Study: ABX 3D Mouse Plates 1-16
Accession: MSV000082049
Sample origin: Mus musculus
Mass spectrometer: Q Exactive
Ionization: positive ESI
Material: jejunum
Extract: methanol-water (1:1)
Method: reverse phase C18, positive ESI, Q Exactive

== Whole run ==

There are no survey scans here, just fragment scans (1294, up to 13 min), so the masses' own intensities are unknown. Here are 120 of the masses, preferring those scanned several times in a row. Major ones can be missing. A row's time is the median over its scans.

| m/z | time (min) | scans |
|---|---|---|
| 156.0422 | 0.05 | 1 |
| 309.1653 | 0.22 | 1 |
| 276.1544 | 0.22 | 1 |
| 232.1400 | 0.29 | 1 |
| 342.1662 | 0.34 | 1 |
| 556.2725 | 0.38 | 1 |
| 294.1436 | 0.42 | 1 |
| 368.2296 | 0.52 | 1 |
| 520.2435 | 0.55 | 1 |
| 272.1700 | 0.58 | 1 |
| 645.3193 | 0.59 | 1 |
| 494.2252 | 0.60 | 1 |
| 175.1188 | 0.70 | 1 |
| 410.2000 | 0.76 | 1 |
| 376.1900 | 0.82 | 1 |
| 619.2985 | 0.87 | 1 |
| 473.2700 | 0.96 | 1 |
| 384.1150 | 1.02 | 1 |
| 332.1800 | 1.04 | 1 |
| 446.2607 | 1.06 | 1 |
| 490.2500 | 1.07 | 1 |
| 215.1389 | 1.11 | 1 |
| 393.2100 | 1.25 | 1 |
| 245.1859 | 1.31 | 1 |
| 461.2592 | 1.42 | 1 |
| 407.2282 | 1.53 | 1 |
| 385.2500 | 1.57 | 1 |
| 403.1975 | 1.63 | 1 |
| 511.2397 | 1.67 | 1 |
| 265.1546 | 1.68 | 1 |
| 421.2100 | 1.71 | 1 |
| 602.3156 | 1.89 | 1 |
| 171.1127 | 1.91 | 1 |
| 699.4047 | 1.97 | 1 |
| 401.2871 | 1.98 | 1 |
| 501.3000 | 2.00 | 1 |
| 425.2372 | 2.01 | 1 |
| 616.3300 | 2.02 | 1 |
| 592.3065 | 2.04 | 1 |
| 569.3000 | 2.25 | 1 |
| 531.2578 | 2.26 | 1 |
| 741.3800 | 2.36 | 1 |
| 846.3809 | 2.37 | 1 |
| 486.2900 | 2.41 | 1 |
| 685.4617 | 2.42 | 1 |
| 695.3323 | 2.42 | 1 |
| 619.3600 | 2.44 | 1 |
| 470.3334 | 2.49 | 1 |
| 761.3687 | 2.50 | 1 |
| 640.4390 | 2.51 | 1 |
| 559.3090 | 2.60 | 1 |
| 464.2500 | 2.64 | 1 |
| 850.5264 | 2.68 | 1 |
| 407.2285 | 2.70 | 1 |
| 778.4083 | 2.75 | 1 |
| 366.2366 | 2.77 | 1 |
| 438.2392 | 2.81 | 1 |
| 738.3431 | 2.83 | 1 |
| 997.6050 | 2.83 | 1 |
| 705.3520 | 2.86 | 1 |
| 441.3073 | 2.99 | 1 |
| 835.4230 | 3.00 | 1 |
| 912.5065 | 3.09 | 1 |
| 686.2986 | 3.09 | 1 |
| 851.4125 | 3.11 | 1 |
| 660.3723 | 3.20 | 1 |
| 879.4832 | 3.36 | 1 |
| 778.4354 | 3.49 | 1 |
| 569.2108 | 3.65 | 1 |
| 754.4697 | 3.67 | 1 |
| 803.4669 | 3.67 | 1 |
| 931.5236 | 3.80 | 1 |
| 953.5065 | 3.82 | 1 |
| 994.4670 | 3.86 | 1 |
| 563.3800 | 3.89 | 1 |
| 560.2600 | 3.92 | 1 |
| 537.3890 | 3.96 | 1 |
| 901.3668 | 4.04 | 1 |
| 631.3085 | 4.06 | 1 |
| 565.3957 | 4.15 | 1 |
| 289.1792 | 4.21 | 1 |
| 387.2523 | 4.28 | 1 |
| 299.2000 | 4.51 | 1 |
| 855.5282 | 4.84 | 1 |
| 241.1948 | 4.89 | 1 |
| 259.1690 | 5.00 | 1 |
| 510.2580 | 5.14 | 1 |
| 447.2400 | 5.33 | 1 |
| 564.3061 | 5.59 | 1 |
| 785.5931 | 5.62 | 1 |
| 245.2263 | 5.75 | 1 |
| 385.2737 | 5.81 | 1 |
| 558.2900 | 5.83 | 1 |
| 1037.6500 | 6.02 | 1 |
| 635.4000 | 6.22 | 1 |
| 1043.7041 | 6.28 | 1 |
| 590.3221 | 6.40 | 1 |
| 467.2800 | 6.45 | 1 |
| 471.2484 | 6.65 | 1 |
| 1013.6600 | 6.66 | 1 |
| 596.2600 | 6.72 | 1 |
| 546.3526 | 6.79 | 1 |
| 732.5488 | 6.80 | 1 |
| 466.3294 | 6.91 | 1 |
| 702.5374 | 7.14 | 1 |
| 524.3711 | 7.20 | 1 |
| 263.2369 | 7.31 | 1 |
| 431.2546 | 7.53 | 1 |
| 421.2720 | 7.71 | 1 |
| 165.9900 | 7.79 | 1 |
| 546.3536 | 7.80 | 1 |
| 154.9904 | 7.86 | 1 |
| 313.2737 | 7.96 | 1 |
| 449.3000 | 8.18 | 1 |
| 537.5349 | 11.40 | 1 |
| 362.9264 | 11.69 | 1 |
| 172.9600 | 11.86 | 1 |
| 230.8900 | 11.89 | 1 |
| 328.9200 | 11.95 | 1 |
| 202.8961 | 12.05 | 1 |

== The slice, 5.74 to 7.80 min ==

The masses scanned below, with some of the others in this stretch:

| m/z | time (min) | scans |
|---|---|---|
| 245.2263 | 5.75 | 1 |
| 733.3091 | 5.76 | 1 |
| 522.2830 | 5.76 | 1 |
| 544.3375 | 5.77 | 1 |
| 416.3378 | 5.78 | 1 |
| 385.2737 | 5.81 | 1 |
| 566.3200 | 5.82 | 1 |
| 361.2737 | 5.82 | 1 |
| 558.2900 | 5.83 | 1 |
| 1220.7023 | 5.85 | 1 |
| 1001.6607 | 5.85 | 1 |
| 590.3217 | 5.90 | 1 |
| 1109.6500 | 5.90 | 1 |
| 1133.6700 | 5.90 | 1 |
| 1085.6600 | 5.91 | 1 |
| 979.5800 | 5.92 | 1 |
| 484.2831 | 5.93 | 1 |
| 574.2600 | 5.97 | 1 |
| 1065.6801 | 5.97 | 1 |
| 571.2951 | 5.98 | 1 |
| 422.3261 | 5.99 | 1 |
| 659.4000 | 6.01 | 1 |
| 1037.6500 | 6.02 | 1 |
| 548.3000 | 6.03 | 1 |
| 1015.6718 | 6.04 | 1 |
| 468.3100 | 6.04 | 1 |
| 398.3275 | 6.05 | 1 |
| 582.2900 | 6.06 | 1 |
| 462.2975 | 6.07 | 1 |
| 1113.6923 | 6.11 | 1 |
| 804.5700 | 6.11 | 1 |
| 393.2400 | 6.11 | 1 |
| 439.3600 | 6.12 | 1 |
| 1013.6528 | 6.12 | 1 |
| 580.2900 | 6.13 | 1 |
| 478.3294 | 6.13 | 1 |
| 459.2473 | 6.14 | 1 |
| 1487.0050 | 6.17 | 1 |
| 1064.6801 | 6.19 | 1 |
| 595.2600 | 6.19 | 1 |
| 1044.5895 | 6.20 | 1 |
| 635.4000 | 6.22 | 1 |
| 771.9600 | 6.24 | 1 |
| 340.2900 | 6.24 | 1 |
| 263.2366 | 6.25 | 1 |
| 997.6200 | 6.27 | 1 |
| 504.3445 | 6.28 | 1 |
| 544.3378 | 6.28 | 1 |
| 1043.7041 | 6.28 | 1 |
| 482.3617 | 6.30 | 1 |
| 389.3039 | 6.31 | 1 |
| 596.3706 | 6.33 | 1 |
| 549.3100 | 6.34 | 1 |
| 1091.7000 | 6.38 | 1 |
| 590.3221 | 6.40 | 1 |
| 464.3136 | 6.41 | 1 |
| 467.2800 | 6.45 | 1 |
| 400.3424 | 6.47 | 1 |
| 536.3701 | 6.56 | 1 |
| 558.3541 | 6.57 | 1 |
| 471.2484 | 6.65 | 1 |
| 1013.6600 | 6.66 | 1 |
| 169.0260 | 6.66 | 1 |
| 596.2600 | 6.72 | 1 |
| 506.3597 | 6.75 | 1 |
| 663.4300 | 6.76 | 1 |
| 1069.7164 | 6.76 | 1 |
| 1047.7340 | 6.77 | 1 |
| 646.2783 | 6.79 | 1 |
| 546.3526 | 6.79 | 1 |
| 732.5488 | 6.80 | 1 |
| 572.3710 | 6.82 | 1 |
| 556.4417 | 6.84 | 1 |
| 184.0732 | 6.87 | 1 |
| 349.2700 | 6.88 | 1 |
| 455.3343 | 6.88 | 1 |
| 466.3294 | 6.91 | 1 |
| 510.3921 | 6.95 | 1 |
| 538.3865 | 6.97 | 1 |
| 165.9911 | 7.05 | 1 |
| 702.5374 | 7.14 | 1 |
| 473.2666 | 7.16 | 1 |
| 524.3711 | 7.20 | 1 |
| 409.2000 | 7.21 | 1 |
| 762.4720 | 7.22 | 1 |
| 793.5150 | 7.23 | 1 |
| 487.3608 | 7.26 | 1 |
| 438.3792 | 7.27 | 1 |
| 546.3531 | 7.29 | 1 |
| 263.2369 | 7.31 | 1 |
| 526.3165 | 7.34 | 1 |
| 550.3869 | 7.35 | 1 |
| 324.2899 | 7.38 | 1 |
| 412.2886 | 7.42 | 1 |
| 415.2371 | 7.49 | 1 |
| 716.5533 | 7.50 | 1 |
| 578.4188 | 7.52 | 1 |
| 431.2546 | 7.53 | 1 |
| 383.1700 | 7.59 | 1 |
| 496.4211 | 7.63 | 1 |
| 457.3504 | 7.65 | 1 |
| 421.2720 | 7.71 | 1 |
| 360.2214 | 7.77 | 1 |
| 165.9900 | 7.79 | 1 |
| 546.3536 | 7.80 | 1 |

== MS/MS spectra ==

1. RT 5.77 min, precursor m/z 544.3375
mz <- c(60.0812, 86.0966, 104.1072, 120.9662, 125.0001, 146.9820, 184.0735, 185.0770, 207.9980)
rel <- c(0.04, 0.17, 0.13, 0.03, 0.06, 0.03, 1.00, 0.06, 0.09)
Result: Tentatively the lipid LPC 20:4 (C28H50NO7P, [M+H]+).
Fragment ions: 86.0966 C5H12N+; 104.1072 C5H14NO+; 125.0001 C2H6O4P+; 184.0735 C5H15NO4P+

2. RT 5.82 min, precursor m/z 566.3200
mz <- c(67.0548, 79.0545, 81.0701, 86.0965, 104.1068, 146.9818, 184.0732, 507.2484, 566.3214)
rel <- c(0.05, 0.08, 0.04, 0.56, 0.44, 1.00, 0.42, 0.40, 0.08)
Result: Comes out with scan 1, and together they fit one molecule, C28H50NO7P, as [M+H]+ there and [M+Na]+ here. Probably LPC 20:4, C28H50NO7P, as [M+Na]+.
Fragment ions: 67.0548 C5H7+; 79.0545 C6H7+; 81.0701 C6H9+; 86.0965 C5H12N+; 104.1068 C5H14NO+; 146.9818 C2H5NaO4P+; 507.2484 C25H41NaO7P+ (loss of C3H9N); 566.3214 C28H50NNaO7P+ (precursor)

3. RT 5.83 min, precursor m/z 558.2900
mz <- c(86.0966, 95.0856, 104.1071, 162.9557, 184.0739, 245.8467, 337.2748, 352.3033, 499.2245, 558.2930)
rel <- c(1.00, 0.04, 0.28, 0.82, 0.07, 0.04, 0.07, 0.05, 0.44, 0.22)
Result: Small ions: 104.1071 C5H14NO+, 86.0966 C5H12N+. Often a marker: 104.1071 (choline); isomers are possible.

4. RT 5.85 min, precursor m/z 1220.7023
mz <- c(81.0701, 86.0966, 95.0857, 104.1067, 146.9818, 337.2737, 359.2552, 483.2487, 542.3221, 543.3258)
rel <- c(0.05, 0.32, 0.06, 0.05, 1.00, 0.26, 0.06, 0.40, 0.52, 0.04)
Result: Small ions: 104.1067 C5H14NO+, 95.0857 C7H11+, 86.0966 C5H12N+, 81.0701 C6H9+. Often a marker: 86.0966 (leucine or isoleucine immonium); isomers are possible.

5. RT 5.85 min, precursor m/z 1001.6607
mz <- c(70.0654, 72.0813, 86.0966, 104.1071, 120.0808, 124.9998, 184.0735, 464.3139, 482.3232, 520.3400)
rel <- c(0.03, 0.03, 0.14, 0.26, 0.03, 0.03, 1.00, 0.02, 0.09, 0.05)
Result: Small ions: 104.1071 C5H14NO+, 86.0966 C5H12N+. Often a marker: 104.1071 (choline); isomers are possible.

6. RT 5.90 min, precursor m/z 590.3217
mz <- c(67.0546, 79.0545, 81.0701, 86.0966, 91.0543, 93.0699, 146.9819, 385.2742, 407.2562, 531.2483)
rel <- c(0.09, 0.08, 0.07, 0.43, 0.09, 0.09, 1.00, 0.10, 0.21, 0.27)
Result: Tentatively the lipid LPC 22:6 (C30H50NO7P, [M+Na]+).
Fragment ions: 67.0546 C5H7+; 79.0545 C6H7+; 81.0701 C6H9+; 86.0966 C5H12N+; 91.0543 C7H7+; 93.0699 C7H9+; 146.9819 C2H5NaO4P+; 385.2742 C25H37O3+; 531.2483 C27H41NaO7P+ (loss of C3H9N)

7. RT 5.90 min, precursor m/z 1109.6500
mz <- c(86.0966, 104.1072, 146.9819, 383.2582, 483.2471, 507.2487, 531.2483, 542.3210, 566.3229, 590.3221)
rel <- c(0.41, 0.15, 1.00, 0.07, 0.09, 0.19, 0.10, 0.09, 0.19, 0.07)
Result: Comes out with scan 2, and the two masses fit one molecule, C28H50NO7P, as [M+Na]+ there and [2M+Na]+ here. That would make the ion C56H100N2NaO14P2+.
Fragment ions: 86.0966 C5H12N+; 104.1072 C5H14NO+; 146.9819 C2H5NaO4P+

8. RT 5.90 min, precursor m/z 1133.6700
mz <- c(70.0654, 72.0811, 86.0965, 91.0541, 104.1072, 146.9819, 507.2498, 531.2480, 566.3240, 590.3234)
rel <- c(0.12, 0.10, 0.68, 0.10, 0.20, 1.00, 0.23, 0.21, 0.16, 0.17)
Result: Small ions: 104.1072 C5H14NO+, 91.0541 C7H7+, 86.0965 C5H12N+, 72.0811 C4H10N+, 70.0654 C4H8N+. Often a marker: 104.1072 (choline); isomers are possible.

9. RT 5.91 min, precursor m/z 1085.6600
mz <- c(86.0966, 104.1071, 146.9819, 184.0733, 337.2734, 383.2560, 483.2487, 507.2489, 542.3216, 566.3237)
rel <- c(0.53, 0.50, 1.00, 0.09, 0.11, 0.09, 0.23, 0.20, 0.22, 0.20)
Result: Tentatively the lipid LPC 19:3 (C27H50NO7P, [2M+Na]+). Another ion of the same compound would help confirm this.
Fragment ions: 86.0966 C5H12N+; 104.1071 C5H14NO+; 146.9819 C2H5NaO4P+

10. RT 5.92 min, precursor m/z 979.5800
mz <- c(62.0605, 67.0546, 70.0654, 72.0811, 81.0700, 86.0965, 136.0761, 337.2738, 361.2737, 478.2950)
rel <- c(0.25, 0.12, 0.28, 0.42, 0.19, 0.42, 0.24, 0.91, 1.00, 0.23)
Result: Best ion formula, uncertain: C52H79N6O12+. Another ion of the same compound would help confirm this.
Fragment ions: 62.0605 C2H8NO+; 67.0546 C5H7+; 70.0654 C4H8N+; 72.0811 C4H10N+; 81.0700 C6H9+; 86.0965 C5H12N+; 136.0761 C8H10NO+; 337.2738 C21H37O3+; 361.2737 C23H37O3+

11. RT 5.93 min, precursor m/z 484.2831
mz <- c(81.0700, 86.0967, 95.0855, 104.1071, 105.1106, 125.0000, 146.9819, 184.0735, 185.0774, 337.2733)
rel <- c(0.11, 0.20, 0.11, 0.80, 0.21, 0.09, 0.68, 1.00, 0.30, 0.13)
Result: Small ions: 104.1071 C5H14NO+, 95.0855 C7H11+, 86.0967 C5H12N+, 81.0700 C6H9+. Often a marker: 104.1071 (choline); isomers are possible.

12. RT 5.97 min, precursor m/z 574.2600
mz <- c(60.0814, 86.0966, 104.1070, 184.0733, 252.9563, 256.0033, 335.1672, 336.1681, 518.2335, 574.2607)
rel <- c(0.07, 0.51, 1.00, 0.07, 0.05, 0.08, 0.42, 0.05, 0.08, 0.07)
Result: Small ions: 104.1070 C5H14NO+, 86.0966 C5H12N+, 60.0814 C3H10N+. Often a marker: 104.1070 (choline); isomers are possible.

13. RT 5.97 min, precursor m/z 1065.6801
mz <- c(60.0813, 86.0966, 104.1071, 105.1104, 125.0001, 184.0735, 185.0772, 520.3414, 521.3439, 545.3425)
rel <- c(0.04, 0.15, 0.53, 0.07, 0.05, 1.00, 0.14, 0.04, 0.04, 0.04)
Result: Tentatively the lipid LPC 18:1 (C26H52NO7P, [2M+Na]+). Another ion of the same compound would help confirm this.
Fragment ions: 86.0966 C5H12N+; 104.1071 C5H14NO+

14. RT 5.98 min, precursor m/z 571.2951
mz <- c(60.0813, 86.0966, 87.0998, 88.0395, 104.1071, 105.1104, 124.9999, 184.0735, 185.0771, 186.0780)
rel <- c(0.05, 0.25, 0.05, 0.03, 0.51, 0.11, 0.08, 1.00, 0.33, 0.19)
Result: Best ion formula, uncertain: C24H48N2O11P+.
Fragment ions: 60.0813 C3H10N+; 86.0966 C5H12N+; 104.1071 C5H14NO+; 124.9999 C2H6O4P+; 184.0735 C5H15NO4P+

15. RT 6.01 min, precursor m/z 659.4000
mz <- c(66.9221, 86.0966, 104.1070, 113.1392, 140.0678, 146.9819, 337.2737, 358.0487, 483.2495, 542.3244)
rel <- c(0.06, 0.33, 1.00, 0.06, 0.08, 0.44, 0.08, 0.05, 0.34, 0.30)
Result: Small ions: 104.1070 C5H14NO+, 86.0966 C5H12N+. Often a marker: 104.1070 (choline), 86.0966 (leucine or isoleucine immonium); isomers are possible.

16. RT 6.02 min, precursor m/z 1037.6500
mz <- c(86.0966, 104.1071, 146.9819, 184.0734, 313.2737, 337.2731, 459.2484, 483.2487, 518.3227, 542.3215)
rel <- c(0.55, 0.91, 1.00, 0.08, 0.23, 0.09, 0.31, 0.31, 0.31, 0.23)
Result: Tentatively the lipid LPC 17:1 (C25H50NO7P, [2M+Na]+). Another ion of the same compound would help confirm this.
Fragment ions: 86.0966 C5H12N+; 104.1071 C5H14NO+; 146.9819 C2H5NaO4P+

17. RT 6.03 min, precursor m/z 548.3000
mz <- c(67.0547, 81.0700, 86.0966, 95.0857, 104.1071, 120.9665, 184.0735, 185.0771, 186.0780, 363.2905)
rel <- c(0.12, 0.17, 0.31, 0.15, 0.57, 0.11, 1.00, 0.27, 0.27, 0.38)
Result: Tentatively the lipid LPS 20:3 (C26H46NO9P, [M+H]+).
Fragment ions: 67.0547 C5H7+; 81.0700 C6H9+; 86.0966 C5H12N+; 95.0857 C7H11+; 104.1071 C5H14NO+; 184.0735 C5H15NO4P+; 363.2905 C23H39O3+ (loss of C3H8NO6P)

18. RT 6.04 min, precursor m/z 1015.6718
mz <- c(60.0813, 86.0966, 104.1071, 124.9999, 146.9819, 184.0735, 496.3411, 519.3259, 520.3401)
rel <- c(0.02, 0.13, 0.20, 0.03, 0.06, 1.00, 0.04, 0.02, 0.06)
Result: Elutes with scan 16, and the two masses fit one molecule, C25H50NO7P, as [2M+Na]+ there and [2M+H]+ here. Tentatively the lipid LPC 17:1 or its isomer PC O-17:1 (C25H50NO7P, [2M+H]+). Another ion of the same compound would help confirm this.
Fragment ions: 86.0966 C5H12N+; 104.1071 C5H14NO+; 184.0735 C5H15NO4P+

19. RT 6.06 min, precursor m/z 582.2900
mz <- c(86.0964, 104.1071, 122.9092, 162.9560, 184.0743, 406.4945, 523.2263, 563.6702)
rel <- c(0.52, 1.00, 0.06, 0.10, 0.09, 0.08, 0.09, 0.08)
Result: Small ions: 104.1071 C5H14NO+, 86.0964 C5H12N+. Often a marker: 104.1071 (choline); isomers are possible.

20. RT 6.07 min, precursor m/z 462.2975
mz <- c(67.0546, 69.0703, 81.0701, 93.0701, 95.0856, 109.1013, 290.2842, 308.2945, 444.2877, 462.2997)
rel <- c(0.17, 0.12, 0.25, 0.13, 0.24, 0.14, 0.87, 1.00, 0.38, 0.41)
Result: Probably LPE O-18:3, C23H44NO6P, as [M+H]+.
Fragment ions: 67.0546 C5H7+; 69.0703 C5H9+; 81.0701 C6H9+; 93.0701 C7H9+; 95.0856 C7H11+; 109.1013 C8H13+; 290.2842 C20H36N+ (loss of C3H9O6P); 308.2945 C20H38NO+ (loss of C3H7O5P); 444.2877 C23H43NO5P+ (loss of H2O); 462.2997 C23H45NO6P+ (precursor)

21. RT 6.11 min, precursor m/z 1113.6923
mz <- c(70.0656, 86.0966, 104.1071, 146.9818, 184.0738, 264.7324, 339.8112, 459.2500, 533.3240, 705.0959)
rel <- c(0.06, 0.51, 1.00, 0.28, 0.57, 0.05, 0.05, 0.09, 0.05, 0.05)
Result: Small ions: 104.1071 C5H14NO+, 86.0966 C5H12N+, 70.0656 C4H8N+. Often a marker: 104.1071 (choline); isomers are possible.

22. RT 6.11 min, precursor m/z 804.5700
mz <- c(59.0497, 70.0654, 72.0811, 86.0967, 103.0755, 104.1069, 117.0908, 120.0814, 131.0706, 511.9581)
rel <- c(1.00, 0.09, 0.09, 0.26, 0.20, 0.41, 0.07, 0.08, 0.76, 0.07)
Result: Best ion formula, uncertain: C39H82NO15+.
Fragment ions: 59.0497 C3H7O+; 103.0755 C5H11O2+; 117.0908 C6H13O2+; 131.0706 C6H11O3+

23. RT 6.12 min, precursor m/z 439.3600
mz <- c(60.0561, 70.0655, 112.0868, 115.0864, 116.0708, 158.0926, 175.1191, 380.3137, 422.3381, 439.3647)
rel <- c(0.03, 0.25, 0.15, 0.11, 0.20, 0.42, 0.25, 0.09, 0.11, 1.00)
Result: Small ions: 158.0926 C6H12N3O2+, 116.0708 C5H10NO2+, 115.0864 C5H11N2O+, 112.0868 C5H10N3+, 70.0655 C4H8N+. Often a marker: 70.0655 (proline immonium); isomers are possible.

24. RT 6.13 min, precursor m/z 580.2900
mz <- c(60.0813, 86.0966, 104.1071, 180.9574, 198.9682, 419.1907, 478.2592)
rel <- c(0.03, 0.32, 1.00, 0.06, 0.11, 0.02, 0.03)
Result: Small ions: 104.1071 C5H14NO+, 86.0966 C5H12N+. Often a marker: 104.1071 (choline), 86.0966 (leucine or isoleucine immonium); isomers are possible. Ranked ion formulas (unconfirmed): C28H47NNaO8S+ 0.27.

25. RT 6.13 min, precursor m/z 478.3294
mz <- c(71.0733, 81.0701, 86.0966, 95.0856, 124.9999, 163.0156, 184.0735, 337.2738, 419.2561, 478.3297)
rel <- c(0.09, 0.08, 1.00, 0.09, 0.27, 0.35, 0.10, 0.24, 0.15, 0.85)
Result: Probably LPC 16:0, C24H50NO7P, as [M+H-H2O]+.
Fragment ions: 81.0701 C6H9+; 86.0966 C5H12N+; 95.0856 C7H11+; 124.9999 C2H6O4P+; 163.0156 C5H8O4P+; 184.0735 C5H15NO4P+; 337.2738 C21H37O3+; 419.2561 C21H40O6P+ (loss of C3H9N); 478.3297 C24H49NO6P+ (precursor)

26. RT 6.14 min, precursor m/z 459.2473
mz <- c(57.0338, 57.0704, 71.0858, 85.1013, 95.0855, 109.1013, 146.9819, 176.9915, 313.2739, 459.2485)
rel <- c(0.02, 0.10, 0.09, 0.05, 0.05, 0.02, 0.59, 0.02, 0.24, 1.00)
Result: Best ion formula, uncertain: C21H41NaO7P+.
Fragment ions: 57.0704 C4H9+; 71.0858 C5H11+; 85.1013 C6H13+; 95.0855 C7H11+; 146.9819 C2H5NaO4P+; 313.2739 C19H37O3+ (loss of C2H4NaO4P); 459.2485 C21H41NaO7P+ (precursor)
Ranked candidates for C21H41O7P [M+Na]+: CCCCCCCCCCCCCCCC(=O)OCC(O)COP1(=O)OCCO1 (in silico) 12%; not listed 88%

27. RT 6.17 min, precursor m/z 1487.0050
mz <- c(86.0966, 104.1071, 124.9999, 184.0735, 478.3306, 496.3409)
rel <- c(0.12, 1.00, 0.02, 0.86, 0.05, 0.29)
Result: Small ions: 104.1071 C5H14NO+, 86.0966 C5H12N+. Often a marker: 104.1071 (choline); isomers are possible.

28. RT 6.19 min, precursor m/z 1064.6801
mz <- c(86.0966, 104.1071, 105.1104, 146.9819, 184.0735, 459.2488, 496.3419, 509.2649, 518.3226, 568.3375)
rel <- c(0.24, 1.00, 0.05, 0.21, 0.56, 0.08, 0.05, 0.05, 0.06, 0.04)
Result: Small ions: 104.1071 C5H14NO+, 86.0966 C5H12N+. Often a marker: 104.1071 (choline); isomers are possible.

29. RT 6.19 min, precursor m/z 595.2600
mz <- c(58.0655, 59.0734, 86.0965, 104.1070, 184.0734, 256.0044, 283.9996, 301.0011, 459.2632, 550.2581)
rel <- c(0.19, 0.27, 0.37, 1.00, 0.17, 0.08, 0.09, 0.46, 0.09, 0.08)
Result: Small ions: 104.1070 C5H14NO+, 86.0965 C5H12N+, 58.0655 C3H8N+. Often a marker: 104.1070 (choline); isomers are possible.

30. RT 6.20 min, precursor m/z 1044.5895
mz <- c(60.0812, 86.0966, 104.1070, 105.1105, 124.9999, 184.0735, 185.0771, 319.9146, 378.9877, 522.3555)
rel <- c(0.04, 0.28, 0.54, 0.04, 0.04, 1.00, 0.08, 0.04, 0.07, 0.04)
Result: Small ions: 104.1070 C5H14NO+, 86.0966 C5H12N+. Often a marker: 104.1070 (choline); isomers are possible.

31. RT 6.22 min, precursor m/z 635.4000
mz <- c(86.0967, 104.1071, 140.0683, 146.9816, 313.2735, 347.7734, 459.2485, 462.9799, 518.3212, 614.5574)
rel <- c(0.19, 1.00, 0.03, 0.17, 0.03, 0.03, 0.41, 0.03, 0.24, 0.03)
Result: Small ions: 104.1071 C5H14NO+, 86.0967 C5H12N+. Often a marker: 104.1071 (choline), 86.0967 (leucine or isoleucine immonium); isomers are possible.

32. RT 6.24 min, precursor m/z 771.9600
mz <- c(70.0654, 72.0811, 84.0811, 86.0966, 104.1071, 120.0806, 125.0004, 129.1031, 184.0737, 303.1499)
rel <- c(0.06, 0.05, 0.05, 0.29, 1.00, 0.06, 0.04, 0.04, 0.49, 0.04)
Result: Small ions: 120.0806 C8H10N+, 104.1071 C5H14NO+, 86.0966 C5H12N+, 70.0654 C4H8N+. Often a marker: 104.1071 (choline); isomers are possible.

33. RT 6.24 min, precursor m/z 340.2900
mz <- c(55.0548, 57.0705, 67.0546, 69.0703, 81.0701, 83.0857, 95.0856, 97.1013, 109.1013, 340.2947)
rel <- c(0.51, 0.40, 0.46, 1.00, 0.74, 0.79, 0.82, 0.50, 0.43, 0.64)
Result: Small ions: 109.1013 C8H13+, 97.1013 C7H13+, 95.0856 C7H11+, 83.0857 C6H11+, 81.0701 C6H9+, 69.0703 C5H9+, 67.0546 C5H7+, 57.0705 C4H9+, 55.0548 C4H7+.

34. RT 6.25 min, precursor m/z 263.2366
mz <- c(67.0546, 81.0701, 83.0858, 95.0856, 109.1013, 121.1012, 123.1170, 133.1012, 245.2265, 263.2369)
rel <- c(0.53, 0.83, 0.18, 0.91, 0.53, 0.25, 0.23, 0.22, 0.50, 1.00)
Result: Composition C18H31O+; not identified further. Likely class: Fatty Acyls.
Fragment ions: 67.0546 C5H7+ (loss of C13H24O); 81.0701 C6H9+ (loss of C12H22O); 83.0858 C6H11+ (loss of C12H20O); 95.0856 C7H11+ (loss of C11H20O); 109.1013 C8H13+ (loss of C10H18O); 121.1012 C9H13+ (loss of C9H18O); 123.1170 C9H15+ (loss of C9H16O); 133.1012 C10H13+ (loss of C8H18O); 245.2265 C18H29+ (loss of H2O); 263.2369 C18H31O+ (precursor)

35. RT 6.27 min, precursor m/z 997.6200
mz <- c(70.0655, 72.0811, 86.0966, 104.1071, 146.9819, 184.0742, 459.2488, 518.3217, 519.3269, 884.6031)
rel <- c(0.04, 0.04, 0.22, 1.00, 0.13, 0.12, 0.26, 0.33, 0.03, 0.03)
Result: Small ions: 104.1071 C5H14NO+, 86.0966 C5H12N+. Often a marker: 104.1071 (choline); isomers are possible.

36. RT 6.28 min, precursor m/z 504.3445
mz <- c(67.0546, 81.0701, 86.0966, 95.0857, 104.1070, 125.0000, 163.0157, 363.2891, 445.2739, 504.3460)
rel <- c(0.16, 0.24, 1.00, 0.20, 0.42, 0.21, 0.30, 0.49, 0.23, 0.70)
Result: Best ion formula, uncertain: C26H51NO6P+. Likely class: Glycerophospholipids.
Fragment ions: 67.0546 C5H7+; 81.0701 C6H9+; 86.0966 C5H12N+; 95.0857 C7H11+; 104.1070 C5H14NO+; 125.0000 C2H6O4P+; 163.0157 C5H8O4P+; 363.2891 C23H39O3+; 504.3460 C26H51NO6P+ (precursor)

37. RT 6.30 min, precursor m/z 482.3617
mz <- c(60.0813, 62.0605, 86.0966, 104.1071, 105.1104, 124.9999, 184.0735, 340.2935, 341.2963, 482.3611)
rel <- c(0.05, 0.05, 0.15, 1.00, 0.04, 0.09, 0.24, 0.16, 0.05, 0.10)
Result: C24H52NO6P, seen as [M+H]+: LPC O-16:0. Branching and the place of the chain on the backbone are not determined.
Fragment ions: 60.0813 C3H10N+; 86.0966 C5H12N+; 104.1071 C5H14NO+; 124.9999 C2H6O4P+; 184.0735 C5H15NO4P+; 482.3611 C24H53NO6P+ (precursor)

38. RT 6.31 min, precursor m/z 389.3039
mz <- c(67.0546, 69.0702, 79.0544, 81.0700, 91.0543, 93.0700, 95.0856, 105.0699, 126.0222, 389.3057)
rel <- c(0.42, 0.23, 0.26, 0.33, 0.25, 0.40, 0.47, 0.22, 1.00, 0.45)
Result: Best ion formula, uncertain: C25H41O3+.
Fragment ions: 67.0546 C5H7+; 69.0702 C5H9+; 79.0544 C6H7+; 81.0700 C6H9+; 91.0543 C7H7+; 93.0700 C7H9+; 95.0856 C7H11+; 105.0699 C8H9+; 389.3057 C25H41O3+ (precursor)

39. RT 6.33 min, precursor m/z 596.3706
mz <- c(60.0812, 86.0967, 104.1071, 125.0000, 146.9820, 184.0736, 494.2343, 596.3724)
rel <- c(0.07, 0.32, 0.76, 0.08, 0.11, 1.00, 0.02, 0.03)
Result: Tentatively the lipid LPC 24:6 (C32H54NO7P, [M+H]+).
Fragment ions: 60.0812 C3H10N+; 86.0967 C5H12N+; 104.1071 C5H14NO+; 125.0000 C2H6O4P+; 184.0736 C5H15NO4P+; 596.3724 C32H55NO7P+ (precursor)

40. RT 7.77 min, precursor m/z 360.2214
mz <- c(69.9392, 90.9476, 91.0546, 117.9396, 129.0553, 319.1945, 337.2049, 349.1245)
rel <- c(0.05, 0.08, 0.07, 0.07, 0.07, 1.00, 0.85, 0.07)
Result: Small ions: 129.0553 C6H9O3+, 91.0546 C7H7+.

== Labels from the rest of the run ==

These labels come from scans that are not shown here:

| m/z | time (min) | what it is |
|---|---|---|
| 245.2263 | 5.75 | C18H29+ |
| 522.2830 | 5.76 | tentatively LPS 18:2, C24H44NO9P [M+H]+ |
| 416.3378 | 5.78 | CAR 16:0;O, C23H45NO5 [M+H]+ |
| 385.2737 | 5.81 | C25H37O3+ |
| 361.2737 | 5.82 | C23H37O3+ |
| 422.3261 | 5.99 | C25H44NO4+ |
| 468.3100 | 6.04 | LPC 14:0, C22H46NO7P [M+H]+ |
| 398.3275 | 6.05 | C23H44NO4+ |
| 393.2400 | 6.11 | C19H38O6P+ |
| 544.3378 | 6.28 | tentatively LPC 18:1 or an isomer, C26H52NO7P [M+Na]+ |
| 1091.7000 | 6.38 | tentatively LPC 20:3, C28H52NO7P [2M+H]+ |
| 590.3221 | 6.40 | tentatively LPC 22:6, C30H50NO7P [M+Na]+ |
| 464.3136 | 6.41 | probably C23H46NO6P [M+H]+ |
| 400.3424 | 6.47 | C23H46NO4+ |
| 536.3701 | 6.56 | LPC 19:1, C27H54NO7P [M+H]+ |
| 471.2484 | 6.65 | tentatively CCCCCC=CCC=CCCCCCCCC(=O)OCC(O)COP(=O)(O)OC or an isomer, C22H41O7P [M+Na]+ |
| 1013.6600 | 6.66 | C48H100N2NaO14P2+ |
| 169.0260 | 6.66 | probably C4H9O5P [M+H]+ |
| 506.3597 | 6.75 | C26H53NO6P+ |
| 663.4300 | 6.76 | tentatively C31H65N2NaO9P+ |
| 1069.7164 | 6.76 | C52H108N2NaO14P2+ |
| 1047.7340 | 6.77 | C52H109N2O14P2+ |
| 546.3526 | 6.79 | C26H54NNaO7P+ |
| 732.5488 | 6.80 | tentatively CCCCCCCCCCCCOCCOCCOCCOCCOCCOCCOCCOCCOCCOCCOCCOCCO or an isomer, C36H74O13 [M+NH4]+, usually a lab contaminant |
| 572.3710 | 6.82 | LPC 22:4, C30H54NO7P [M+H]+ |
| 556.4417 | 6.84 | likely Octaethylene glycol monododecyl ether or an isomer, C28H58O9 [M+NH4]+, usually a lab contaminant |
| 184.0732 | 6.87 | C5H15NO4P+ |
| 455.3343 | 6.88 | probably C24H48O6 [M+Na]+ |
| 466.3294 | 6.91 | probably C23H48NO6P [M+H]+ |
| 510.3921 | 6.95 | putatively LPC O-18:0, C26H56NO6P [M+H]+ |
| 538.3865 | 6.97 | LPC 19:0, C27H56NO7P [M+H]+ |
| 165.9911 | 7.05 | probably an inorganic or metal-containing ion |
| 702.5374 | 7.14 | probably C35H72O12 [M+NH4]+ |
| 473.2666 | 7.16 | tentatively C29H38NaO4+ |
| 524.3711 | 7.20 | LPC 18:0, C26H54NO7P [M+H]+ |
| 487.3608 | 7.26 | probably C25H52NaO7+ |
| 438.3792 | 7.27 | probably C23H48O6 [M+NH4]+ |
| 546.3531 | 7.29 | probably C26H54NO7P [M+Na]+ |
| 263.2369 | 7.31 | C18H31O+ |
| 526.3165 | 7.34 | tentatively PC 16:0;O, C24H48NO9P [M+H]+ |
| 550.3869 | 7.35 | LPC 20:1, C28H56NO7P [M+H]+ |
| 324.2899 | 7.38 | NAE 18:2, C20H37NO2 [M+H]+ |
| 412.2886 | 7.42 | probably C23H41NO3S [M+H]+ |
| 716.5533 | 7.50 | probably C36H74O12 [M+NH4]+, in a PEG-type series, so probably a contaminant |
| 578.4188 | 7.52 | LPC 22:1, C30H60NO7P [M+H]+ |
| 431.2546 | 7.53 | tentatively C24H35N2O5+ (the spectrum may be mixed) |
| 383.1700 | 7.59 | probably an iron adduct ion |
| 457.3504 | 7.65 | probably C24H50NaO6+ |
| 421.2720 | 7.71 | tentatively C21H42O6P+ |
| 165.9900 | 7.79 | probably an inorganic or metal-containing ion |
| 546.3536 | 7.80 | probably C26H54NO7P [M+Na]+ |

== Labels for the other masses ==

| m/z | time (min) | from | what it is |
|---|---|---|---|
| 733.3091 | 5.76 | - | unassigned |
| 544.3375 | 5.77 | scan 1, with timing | probably [M+H]+ of the molecule that gives 566.3200 (likely LPC 20:4) |
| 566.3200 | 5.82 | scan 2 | likely LPC 20:4, C28H50NO7P [M+Na]+ |
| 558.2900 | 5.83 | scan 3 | unassigned |
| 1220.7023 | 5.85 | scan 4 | unassigned |
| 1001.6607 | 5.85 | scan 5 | unassigned |
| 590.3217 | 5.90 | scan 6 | tentatively LPC 22:6, C30H50NO7P [M+Na]+ |
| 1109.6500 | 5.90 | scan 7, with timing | probably [2M+Na]+ of the molecule that gives 566.3200 (likely LPC 20:4) |
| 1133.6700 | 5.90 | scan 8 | unassigned |
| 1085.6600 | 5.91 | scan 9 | tentatively LPC 19:3, C27H50NO7P [2M+Na]+ |
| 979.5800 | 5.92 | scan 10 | tentatively C52H79N6O12+ |
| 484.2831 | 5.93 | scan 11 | unassigned |
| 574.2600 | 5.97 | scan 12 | unassigned |
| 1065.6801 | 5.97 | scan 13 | tentatively LPC 18:1, C26H52NO7P [2M+Na]+ |
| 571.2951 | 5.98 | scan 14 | tentatively C24H48N2O11P+ |
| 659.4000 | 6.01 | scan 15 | unassigned |
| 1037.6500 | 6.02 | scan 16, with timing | probably [2M+Na]+ of the molecule that gives 1015.6718 (tentatively LPC 17:1 or its isomer PC O-17:1) |
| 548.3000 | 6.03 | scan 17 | tentatively LPS 20:3, C26H46NO9P [M+H]+ |
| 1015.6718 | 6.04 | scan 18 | tentatively LPC 17:1 or its isomer PC O-17:1, C25H50NO7P [2M+H]+ |
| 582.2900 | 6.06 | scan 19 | unassigned |
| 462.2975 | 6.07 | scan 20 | likely LPE O-18:3, C23H44NO6P [M+H]+ |
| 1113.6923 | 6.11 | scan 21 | unassigned |
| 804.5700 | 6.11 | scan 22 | tentatively C39H82NO15+ |
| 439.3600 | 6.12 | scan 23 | unassigned |
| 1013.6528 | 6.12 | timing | probably [2M+Na]+ of the molecule that gives 478.3294 (likely LPC 16:0) |
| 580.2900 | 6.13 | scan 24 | unassigned |
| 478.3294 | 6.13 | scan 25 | likely LPC 16:0, C24H50NO7P [M+H-H2O]+ |
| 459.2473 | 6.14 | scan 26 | tentatively C21H41NaO7P+ |
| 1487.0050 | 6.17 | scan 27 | unassigned |
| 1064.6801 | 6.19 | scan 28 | unassigned |
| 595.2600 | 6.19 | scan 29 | unassigned |
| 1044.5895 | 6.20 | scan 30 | unassigned |
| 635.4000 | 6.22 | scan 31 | unassigned |
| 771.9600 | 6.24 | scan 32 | unassigned |
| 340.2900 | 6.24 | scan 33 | unassigned |
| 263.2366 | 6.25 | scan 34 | C18H31O+ |
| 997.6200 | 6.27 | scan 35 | unassigned |
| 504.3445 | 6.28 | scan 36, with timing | tentatively C26H51NO6P+, though it may just be [M+Na]+ of the molecule that gives 482.3617 (putatively LPC O-16:0) |
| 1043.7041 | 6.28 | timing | probably [2M+H]+ of the molecule that gives 544.3378 (tentatively LPC 18:1 or an isomer) |
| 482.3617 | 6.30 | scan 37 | putatively LPC O-16:0, C24H52NO6P [M+H]+ |
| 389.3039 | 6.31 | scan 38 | tentatively C25H41O3+ |
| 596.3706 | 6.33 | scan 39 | tentatively LPC 24:6, C32H54NO7P [M+H]+ |
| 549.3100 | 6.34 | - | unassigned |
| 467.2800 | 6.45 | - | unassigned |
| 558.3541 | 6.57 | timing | probably [M+Na]+ of the molecule that gives 536.3701 (LPC 19:1) |
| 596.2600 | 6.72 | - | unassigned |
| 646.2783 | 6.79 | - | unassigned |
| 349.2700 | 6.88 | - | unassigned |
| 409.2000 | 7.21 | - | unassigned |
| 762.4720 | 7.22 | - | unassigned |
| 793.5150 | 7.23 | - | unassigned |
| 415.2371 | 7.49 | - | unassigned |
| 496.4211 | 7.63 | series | probably a PEG-type polymer or detergent, one of a series with steps of C2H4O |
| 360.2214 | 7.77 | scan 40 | unassigned |

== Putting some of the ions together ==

- At 5.82 min, 3 masses probably come from one molecule, likely LPC 20:4 (C28H50NO7P): 566.3200 [M+Na]+, 544.3375 [M+H]+ and 1109.6500 [2M+Na]+.
- At 6.04 min, 2 masses probably come from one molecule, tentatively LPC 17:1 or its isomer PC O-17:1 (C25H50NO7P): 1015.6718 [2M+H]+ and 1037.6500 [2M+Na]+.
- At 6.13 min, 2 masses probably come from one molecule, likely LPC 16:0 (C24H50NO7P): 478.3294 [M+H-H2O]+ and 1013.6528 [2M+Na]+.
- At 6.28 min, 2 masses probably come from one molecule, tentatively LPC 18:1 or an isomer (C26H52NO7P): 544.3378 [M+Na]+ and 1043.7041 [2M+H]+.
- At 6.56 min, 2 masses probably come from one molecule, LPC 19:1 (C27H54NO7P): 536.3701 [M+H]+ and 558.3541 [M+Na]+.